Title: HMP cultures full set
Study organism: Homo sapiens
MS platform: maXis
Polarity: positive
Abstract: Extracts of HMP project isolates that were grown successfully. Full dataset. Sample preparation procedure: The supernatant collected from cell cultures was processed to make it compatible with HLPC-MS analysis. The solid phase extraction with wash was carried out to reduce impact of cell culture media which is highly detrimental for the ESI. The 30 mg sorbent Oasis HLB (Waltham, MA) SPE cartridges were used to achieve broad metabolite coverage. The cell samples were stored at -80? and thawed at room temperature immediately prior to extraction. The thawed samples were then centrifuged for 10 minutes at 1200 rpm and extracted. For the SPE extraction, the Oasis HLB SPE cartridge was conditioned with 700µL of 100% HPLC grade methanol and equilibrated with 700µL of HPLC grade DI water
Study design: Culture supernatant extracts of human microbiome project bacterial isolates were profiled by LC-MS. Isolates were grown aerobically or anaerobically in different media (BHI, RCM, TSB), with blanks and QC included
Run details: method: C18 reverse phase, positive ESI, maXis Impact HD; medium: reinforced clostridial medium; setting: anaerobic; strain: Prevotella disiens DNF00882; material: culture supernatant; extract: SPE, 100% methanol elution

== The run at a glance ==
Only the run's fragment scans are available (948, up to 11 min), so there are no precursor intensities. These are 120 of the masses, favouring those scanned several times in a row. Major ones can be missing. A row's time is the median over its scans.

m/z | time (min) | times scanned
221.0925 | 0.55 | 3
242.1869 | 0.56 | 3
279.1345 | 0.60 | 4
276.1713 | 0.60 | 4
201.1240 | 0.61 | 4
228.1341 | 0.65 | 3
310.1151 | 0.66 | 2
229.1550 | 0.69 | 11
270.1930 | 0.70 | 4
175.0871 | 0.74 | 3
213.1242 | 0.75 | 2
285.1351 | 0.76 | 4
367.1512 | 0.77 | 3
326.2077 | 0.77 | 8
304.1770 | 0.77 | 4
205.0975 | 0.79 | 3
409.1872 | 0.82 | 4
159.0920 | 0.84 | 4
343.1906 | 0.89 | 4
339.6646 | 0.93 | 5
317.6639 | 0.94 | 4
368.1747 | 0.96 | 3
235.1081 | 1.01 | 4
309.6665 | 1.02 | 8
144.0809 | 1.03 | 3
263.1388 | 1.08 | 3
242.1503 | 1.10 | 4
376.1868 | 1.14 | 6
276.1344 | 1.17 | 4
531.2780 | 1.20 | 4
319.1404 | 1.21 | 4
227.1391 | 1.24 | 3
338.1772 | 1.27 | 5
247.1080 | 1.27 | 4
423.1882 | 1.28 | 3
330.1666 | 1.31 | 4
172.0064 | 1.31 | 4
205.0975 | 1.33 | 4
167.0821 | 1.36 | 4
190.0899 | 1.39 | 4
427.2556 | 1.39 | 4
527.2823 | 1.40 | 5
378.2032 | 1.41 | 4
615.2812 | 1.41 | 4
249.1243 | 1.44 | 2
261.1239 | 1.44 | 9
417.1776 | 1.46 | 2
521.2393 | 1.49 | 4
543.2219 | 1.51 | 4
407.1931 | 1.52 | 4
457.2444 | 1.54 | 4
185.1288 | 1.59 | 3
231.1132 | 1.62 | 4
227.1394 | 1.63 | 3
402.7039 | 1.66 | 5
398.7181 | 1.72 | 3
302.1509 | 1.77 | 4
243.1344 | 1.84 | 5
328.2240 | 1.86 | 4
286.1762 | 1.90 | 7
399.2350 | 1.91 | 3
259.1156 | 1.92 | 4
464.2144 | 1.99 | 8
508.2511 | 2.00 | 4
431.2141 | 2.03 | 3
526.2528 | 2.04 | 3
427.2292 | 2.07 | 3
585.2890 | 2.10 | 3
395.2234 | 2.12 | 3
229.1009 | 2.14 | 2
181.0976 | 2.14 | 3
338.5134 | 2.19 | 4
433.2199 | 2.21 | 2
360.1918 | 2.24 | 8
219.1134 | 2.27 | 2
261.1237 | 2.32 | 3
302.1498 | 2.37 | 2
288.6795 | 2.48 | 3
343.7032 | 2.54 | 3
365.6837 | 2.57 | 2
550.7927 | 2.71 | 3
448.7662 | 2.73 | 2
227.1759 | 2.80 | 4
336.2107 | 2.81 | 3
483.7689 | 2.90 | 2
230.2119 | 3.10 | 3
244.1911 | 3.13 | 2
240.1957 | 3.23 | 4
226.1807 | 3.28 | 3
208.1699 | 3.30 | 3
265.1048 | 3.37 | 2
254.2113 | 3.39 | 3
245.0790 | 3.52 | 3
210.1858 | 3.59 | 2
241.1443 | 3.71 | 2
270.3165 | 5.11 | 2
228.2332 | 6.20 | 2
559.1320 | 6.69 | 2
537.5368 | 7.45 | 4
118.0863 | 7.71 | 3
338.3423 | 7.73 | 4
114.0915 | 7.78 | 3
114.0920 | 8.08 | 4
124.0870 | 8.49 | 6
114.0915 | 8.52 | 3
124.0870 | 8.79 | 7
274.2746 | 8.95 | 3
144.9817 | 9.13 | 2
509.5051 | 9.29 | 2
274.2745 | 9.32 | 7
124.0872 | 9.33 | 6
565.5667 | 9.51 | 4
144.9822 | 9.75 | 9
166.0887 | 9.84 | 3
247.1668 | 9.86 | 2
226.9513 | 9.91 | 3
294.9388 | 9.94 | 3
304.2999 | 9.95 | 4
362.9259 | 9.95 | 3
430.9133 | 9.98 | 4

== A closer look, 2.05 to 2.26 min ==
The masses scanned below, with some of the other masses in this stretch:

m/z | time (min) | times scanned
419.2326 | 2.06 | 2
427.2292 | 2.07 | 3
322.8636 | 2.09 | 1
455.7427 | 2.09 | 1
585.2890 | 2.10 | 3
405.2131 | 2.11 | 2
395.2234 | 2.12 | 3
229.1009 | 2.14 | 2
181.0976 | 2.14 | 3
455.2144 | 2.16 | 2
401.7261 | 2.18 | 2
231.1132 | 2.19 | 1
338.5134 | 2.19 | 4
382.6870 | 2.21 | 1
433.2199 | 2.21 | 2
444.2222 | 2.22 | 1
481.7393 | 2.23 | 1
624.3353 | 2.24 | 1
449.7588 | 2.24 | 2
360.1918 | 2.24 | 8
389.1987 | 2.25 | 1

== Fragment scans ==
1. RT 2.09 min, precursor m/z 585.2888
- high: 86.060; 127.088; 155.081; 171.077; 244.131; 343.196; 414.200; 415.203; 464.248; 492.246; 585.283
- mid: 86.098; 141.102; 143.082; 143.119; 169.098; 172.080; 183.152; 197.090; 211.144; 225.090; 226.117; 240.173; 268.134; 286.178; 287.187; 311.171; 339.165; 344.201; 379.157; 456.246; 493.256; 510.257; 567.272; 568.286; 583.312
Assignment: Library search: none. Formula: undetermined. Mass differences fit C5H7NO3 to 456.246. Small ions: 127.088 C6H11N2O+, 86.060 C4H8NO+.

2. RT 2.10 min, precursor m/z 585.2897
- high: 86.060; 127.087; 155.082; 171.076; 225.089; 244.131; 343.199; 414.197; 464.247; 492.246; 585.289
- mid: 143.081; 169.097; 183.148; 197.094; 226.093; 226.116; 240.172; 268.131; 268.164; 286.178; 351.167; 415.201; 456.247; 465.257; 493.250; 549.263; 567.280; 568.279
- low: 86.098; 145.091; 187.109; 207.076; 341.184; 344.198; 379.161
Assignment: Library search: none. Formula: undetermined. Mass differences fit H2O to 567.280. Small ions: 143.081 C6H11N2O2+, 86.060 C4H8NO+.

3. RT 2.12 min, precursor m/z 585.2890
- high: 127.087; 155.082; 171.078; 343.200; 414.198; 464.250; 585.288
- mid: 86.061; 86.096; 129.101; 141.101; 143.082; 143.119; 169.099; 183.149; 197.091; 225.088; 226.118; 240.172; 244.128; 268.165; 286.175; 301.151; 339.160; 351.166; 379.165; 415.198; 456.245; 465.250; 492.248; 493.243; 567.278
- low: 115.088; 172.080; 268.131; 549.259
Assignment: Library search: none. Formula: undetermined. Mass differences fit H2O to 567.278. Small ions: 86.096 C5H12N+, 86.061 C4H8NO+.

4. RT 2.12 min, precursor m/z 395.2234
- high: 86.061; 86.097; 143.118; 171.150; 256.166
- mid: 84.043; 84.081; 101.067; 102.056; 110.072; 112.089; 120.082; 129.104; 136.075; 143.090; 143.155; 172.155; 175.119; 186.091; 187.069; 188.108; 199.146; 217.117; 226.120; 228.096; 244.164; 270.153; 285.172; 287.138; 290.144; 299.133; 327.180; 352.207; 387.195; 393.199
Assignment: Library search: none. Formula: undetermined. Small ions: 171.150 C9H19N2O+, 143.155 C8H19N2+, 102.056 C4H8NO2+, 86.097 C5H12N+, 86.061 C4H8NO+, 84.081 C5H10N+. Possible markers: 86.097 (leucine or isoleucine immonium).

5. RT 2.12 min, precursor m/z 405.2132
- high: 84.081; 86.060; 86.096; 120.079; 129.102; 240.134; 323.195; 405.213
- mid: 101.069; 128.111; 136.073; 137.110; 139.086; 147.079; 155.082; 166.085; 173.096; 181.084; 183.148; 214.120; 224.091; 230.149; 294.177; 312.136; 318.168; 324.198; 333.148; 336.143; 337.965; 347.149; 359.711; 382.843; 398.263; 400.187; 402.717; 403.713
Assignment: Tentative composition C20H29N4O5+. A better scan would help confirm this. (p = 0.78).
Fragment ions:
  405.213 precursor
  347.149 C17H21N3O5+•
  336.143 C15H20N4O5+•
  333.148 C20H19N3O2+•
  323.195 C17H27N2O4+ (loss of C3H2N2O)
  240.134 C11H18N3O3+
  230.149 C10H20N3O3+
  224.091 C11H14NO4+
  181.084 C8H11N3O2+•
  173.096 C12H13O+
  166.085 C9H12NO2+
  155.082 C7H11N2O2+
  147.079 C8H9N3+•
  139.086 C7H11N2O+
  129.102 C6H13N2O+
  86.096 C5H12N+
  86.060 C4H8NO+
  84.081 C5H10N+

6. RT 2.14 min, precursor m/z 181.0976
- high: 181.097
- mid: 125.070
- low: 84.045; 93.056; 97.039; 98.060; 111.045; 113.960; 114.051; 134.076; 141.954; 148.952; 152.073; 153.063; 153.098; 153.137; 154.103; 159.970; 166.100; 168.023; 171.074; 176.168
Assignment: Ion formula C9H13N2O2+; adduct and structure open. A better scan would help confirm this. (p = 0.95).
Fragment ions:
  181.097 precursor
  125.070 C6H9N2O+ (loss of C3H4O)
  111.045 C6H7O2+ (loss of C3H6N2)
  98.060 C5H8NO+ (loss of C4H5NO)
  97.039 C4H5N2O+ (loss of C5H8O)
  84.045 C4H6NO+ (loss of C5H7NO)

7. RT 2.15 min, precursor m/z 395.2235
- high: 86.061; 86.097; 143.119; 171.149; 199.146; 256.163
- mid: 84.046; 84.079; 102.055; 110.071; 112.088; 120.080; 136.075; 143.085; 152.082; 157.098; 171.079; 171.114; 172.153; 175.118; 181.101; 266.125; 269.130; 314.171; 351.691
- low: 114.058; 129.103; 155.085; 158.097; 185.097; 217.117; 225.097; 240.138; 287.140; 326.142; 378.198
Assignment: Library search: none. Formula: undetermined. Small ions: 143.085 C11H11+, 102.055 C4H8NO2+, 86.097 C5H12N+, 86.061 C4H8NO+. Possible markers: 86.097 (leucine or isoleucine immonium).

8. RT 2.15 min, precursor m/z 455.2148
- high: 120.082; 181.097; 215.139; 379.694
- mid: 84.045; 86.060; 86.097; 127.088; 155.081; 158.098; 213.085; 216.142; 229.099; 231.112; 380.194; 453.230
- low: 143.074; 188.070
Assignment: Tentative composition C20H31N4O8+. A better scan would help confirm this. (p = 0.79).
Fragment ions:
  380.194 C19H28N2O6+•
  231.112 C13H15N2O2+
  215.139 C10H19N2O3+
  188.070 C11H10NO2+
  181.097 C9H13N2O2+
  155.081 C7H11N2O2+
  127.088 C6H11N2O+
  86.097 C5H12N+
  86.060 C4H8NO+
  84.045 C4H6NO+

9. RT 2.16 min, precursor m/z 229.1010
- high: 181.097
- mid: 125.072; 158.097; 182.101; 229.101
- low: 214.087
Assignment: C10H17N2O2S+; most likely C10H16N2O2S as [M+H]+. No structure assigned. (p = 0.99). Class: Carboxylic acids and derivatives.
Chance of each structure for C10H16N2O2S [M+H]+:
  cyclo(methionylpropyl), CSCCC1NC(=O)C2CCCN2C1=O: 0.38
  not listed: 0.62
Fragment ions:
  229.101 precursor
  181.097 C9H13N2O2+ (loss of CH4S)
  125.072 C6H9N2O+

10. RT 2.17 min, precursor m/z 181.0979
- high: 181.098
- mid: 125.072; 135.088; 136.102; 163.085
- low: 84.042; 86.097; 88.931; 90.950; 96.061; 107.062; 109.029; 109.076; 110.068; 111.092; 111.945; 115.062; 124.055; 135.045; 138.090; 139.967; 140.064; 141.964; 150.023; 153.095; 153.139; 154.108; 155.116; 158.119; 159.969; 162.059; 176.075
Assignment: Tentative composition C9H13N2O2+. May be an in-source fragment.

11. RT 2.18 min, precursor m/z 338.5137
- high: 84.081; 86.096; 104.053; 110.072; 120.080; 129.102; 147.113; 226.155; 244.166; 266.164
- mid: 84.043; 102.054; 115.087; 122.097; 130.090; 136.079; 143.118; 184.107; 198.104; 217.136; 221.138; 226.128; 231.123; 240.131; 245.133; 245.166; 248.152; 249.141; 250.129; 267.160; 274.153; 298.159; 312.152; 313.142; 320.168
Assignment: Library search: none. Formula: undetermined. Small ions: 122.097 C8H12N+, 115.087 C5H11N2O+, 102.054 C4H8NO2+, 86.096 C5H12N+, 84.081 C5H10N+. Possible markers: 86.096 (leucine or isoleucine immonium), 84.081 (lysine or pipecolate immonium).

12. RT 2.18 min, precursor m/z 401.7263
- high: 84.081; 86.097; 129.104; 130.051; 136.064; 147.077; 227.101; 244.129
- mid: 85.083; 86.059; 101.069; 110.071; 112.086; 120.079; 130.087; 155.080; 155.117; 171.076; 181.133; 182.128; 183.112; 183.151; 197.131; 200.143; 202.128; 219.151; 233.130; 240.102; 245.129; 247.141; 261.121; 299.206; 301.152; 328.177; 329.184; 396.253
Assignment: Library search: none. Formula: undetermined. Small ions: 130.087 C6H12NO2+, 86.097 C5H12N+, 86.059 C4H8NO+, 84.081 C5H10N+. Possible markers: 86.097 (leucine or isoleucine immonium), 84.081 (lysine or pipecolate immonium).

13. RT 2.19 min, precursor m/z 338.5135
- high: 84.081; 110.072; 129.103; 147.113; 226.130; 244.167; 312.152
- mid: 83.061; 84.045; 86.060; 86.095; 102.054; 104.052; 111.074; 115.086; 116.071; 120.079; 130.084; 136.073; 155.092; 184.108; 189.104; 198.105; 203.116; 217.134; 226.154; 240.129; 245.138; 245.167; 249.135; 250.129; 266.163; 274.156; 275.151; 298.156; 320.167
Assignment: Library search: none. Formula: undetermined. Small ions: 116.071 C5H10NO2+, 115.086 C5H11N2O+, 102.054 C4H8NO2+, 86.060 C4H8NO+, 84.081 C5H10N+, 84.045 C4H6NO+, 83.061 C4H7N2+. Possible markers: 84.081 (lysine or pipecolate immonium).

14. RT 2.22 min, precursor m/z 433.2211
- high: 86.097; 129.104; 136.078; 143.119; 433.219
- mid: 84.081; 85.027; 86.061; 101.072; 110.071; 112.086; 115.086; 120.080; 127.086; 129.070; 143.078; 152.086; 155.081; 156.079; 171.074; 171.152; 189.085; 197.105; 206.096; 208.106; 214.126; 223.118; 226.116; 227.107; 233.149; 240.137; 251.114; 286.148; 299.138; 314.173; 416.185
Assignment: C20H29N6O5+; most likely C20H28N6O5 as [M+H]+. No structure assigned. A better scan would help confirm this. (p = 0.87).
Chance of each structure:
  N=C(N)NCCCC(NC(=O)C1CCC(=O)N1)C(=O)NC(Cc1ccccc1)C(=O)O as [M+H]+ (in silico): 0.11
  Glu-Arg-Phe, NC(N)=NCCCC(NC(=O)C(N)CCC(=O)O)C(=O)NC(Cc1ccccc1)C(=O)O as [M+H-H2O]+: 0.03
  not listed: 0.86
Fragment ions:
  433.219 precursor
  299.138 C17H19N2O3+
  251.114 C11H15N4O3+
  240.137 C16H18NO+
  227.107 C15H15O2+
  226.116 C8H14N6O2+•
  223.118 C10H15N4O2+
  206.096 C15H12N+
  197.105 C10H15NO3+•
  171.074 C5H9N5O2+•
  155.081 C7H11N2O2+
  129.070 C10H9+
  127.086 C6H11N2O+
  110.071 C5H8N3+
  101.072 C4H9N2O+
  86.097 C5H12N+
  86.061 C4H8NO+
  84.081 C5H10N+

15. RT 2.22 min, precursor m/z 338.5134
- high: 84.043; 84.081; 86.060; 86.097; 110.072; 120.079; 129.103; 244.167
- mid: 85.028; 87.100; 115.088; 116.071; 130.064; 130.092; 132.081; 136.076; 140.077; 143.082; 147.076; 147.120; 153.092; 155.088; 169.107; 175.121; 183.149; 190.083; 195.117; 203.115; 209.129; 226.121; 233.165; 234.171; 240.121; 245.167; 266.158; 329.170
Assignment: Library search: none. Formula: undetermined. Small ions: 132.081 C9H10N+, 129.103 C6H13N2O+, 116.071 C5H10NO2+, 115.088 C5H11N2O+, 86.097 C5H12N+, 86.060 C4H8NO+, 84.081 C5H10N+. Possible markers: 86.097 (leucine or isoleucine immonium), 84.081 (lysine or pipecolate immonium).

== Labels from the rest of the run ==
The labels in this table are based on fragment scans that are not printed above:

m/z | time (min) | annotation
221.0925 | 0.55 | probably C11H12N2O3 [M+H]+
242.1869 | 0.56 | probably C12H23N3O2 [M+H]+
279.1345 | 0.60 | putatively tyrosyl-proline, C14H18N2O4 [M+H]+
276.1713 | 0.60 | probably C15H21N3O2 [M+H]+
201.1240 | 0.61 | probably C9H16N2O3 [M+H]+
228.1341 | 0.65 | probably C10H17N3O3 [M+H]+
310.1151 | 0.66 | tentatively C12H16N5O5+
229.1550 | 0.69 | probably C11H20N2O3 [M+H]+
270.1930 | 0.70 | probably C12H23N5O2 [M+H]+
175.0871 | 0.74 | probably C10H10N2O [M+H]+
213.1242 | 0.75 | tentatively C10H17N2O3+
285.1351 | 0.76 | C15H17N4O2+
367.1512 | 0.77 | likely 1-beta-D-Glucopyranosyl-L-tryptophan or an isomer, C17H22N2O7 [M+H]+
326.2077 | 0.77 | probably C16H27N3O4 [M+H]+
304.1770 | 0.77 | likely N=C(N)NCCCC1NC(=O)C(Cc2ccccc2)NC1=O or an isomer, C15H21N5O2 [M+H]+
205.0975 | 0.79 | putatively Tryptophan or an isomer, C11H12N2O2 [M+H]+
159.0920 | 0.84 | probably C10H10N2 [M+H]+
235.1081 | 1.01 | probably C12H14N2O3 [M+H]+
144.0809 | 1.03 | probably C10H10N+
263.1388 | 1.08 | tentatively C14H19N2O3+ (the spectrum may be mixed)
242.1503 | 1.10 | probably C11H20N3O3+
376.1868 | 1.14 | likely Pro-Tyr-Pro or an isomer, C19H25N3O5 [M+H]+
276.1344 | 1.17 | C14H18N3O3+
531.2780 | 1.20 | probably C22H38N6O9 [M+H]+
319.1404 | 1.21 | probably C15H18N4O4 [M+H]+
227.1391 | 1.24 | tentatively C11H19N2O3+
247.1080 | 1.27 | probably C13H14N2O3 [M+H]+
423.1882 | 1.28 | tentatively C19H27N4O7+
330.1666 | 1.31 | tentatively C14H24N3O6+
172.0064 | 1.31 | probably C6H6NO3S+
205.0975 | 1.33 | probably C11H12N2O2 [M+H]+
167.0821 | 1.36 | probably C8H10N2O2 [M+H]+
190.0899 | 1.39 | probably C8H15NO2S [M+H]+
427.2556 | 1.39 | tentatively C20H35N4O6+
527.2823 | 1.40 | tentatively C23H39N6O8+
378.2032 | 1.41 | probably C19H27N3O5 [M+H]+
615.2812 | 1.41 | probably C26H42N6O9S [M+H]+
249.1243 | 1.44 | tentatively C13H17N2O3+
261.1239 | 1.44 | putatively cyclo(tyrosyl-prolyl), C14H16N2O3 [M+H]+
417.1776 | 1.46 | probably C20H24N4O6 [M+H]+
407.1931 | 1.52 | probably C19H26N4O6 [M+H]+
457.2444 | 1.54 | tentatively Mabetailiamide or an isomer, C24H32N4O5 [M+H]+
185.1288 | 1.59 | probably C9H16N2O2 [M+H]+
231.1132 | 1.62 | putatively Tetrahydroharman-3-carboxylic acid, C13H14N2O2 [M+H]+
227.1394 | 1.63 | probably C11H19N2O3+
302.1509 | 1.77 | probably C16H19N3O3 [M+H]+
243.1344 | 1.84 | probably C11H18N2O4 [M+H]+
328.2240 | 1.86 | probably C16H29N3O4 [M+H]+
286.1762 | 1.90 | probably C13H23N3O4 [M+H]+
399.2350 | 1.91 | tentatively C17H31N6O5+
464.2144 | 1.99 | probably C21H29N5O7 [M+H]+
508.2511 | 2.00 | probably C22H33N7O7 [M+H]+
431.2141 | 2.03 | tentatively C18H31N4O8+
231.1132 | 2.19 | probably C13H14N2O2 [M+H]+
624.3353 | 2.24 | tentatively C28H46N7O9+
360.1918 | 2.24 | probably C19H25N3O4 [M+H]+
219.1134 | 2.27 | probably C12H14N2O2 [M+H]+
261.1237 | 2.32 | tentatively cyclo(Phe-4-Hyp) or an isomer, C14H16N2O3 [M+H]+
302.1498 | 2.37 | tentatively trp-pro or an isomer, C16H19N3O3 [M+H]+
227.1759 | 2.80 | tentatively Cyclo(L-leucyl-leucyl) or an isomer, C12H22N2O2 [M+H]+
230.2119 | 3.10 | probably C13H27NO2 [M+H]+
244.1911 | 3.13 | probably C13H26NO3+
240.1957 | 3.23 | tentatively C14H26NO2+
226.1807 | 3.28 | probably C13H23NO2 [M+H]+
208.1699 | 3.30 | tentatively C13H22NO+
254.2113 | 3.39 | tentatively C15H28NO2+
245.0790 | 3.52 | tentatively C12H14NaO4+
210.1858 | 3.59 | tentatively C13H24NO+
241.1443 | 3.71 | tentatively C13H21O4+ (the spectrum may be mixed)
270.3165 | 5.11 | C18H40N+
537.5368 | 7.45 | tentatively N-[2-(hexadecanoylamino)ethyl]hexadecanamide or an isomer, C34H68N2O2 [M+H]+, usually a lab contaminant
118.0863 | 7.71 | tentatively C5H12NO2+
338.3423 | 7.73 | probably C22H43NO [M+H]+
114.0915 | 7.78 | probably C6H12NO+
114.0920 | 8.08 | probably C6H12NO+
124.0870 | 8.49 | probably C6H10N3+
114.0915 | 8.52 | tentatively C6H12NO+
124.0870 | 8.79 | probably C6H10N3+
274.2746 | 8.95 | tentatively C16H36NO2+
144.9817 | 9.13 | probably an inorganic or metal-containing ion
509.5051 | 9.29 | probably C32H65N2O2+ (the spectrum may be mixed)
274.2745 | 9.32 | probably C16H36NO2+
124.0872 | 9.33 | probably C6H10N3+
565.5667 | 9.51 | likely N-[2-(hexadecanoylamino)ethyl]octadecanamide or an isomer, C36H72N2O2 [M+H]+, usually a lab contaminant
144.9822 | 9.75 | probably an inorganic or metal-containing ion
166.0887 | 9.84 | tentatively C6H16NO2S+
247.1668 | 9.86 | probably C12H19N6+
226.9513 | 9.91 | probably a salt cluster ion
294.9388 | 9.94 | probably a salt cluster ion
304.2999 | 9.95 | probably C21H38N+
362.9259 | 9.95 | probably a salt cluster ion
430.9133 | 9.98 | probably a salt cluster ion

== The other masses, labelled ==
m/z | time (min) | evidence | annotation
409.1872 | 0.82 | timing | probably [2M+H]+ of the molecule that gives 205.0975 (putatively Tryptophan or an isomer)
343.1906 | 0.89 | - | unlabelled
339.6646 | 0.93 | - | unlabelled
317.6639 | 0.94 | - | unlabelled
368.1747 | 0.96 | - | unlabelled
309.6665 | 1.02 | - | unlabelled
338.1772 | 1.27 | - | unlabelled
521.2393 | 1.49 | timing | probably [2M+H]+ of the molecule that gives 261.1239 (putatively cyclo(tyrosyl-prolyl))
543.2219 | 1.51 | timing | probably [2M+Na]+ of the molecule that gives 261.1239 (putatively cyclo(tyrosyl-prolyl))
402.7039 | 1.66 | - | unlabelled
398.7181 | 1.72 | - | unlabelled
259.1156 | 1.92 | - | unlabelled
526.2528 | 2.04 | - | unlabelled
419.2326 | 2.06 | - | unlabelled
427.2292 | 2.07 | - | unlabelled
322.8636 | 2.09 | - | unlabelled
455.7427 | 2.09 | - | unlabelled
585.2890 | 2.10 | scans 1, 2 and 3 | unlabelled
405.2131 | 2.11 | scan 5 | tentatively C20H29N4O5+
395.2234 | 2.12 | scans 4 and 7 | unlabelled
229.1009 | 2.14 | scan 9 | probably C10H16N2O2S [M+H]+
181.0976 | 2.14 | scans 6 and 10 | probably C9H13N2O2+
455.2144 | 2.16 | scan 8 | tentatively C20H31N4O8+
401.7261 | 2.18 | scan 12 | unlabelled
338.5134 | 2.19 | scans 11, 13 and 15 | unlabelled
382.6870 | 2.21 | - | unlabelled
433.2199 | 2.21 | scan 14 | probably C20H28N6O5 [M+H]+
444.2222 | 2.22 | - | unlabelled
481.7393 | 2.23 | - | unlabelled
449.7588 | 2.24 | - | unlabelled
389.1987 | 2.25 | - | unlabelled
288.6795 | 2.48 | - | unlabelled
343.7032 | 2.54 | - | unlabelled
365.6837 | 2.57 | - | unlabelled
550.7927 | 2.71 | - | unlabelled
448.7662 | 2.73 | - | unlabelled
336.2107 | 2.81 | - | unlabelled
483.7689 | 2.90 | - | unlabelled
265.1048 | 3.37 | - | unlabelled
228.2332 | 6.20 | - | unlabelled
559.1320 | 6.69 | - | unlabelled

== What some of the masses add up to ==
- At 0.79 min, 2 masses probably come from one molecule, putatively Tryptophan or an isomer (C11H12N2O2): 205.0975 [M+H]+ and 409.1872 [2M+H]+.
- At 1.44 min, 3 masses probably come from one molecule, putatively cyclo(tyrosyl-prolyl) (C14H16N2O3): 261.1239 [M+H]+, 521.2393 [2M+H]+ and 543.2219 [2M+Na]+.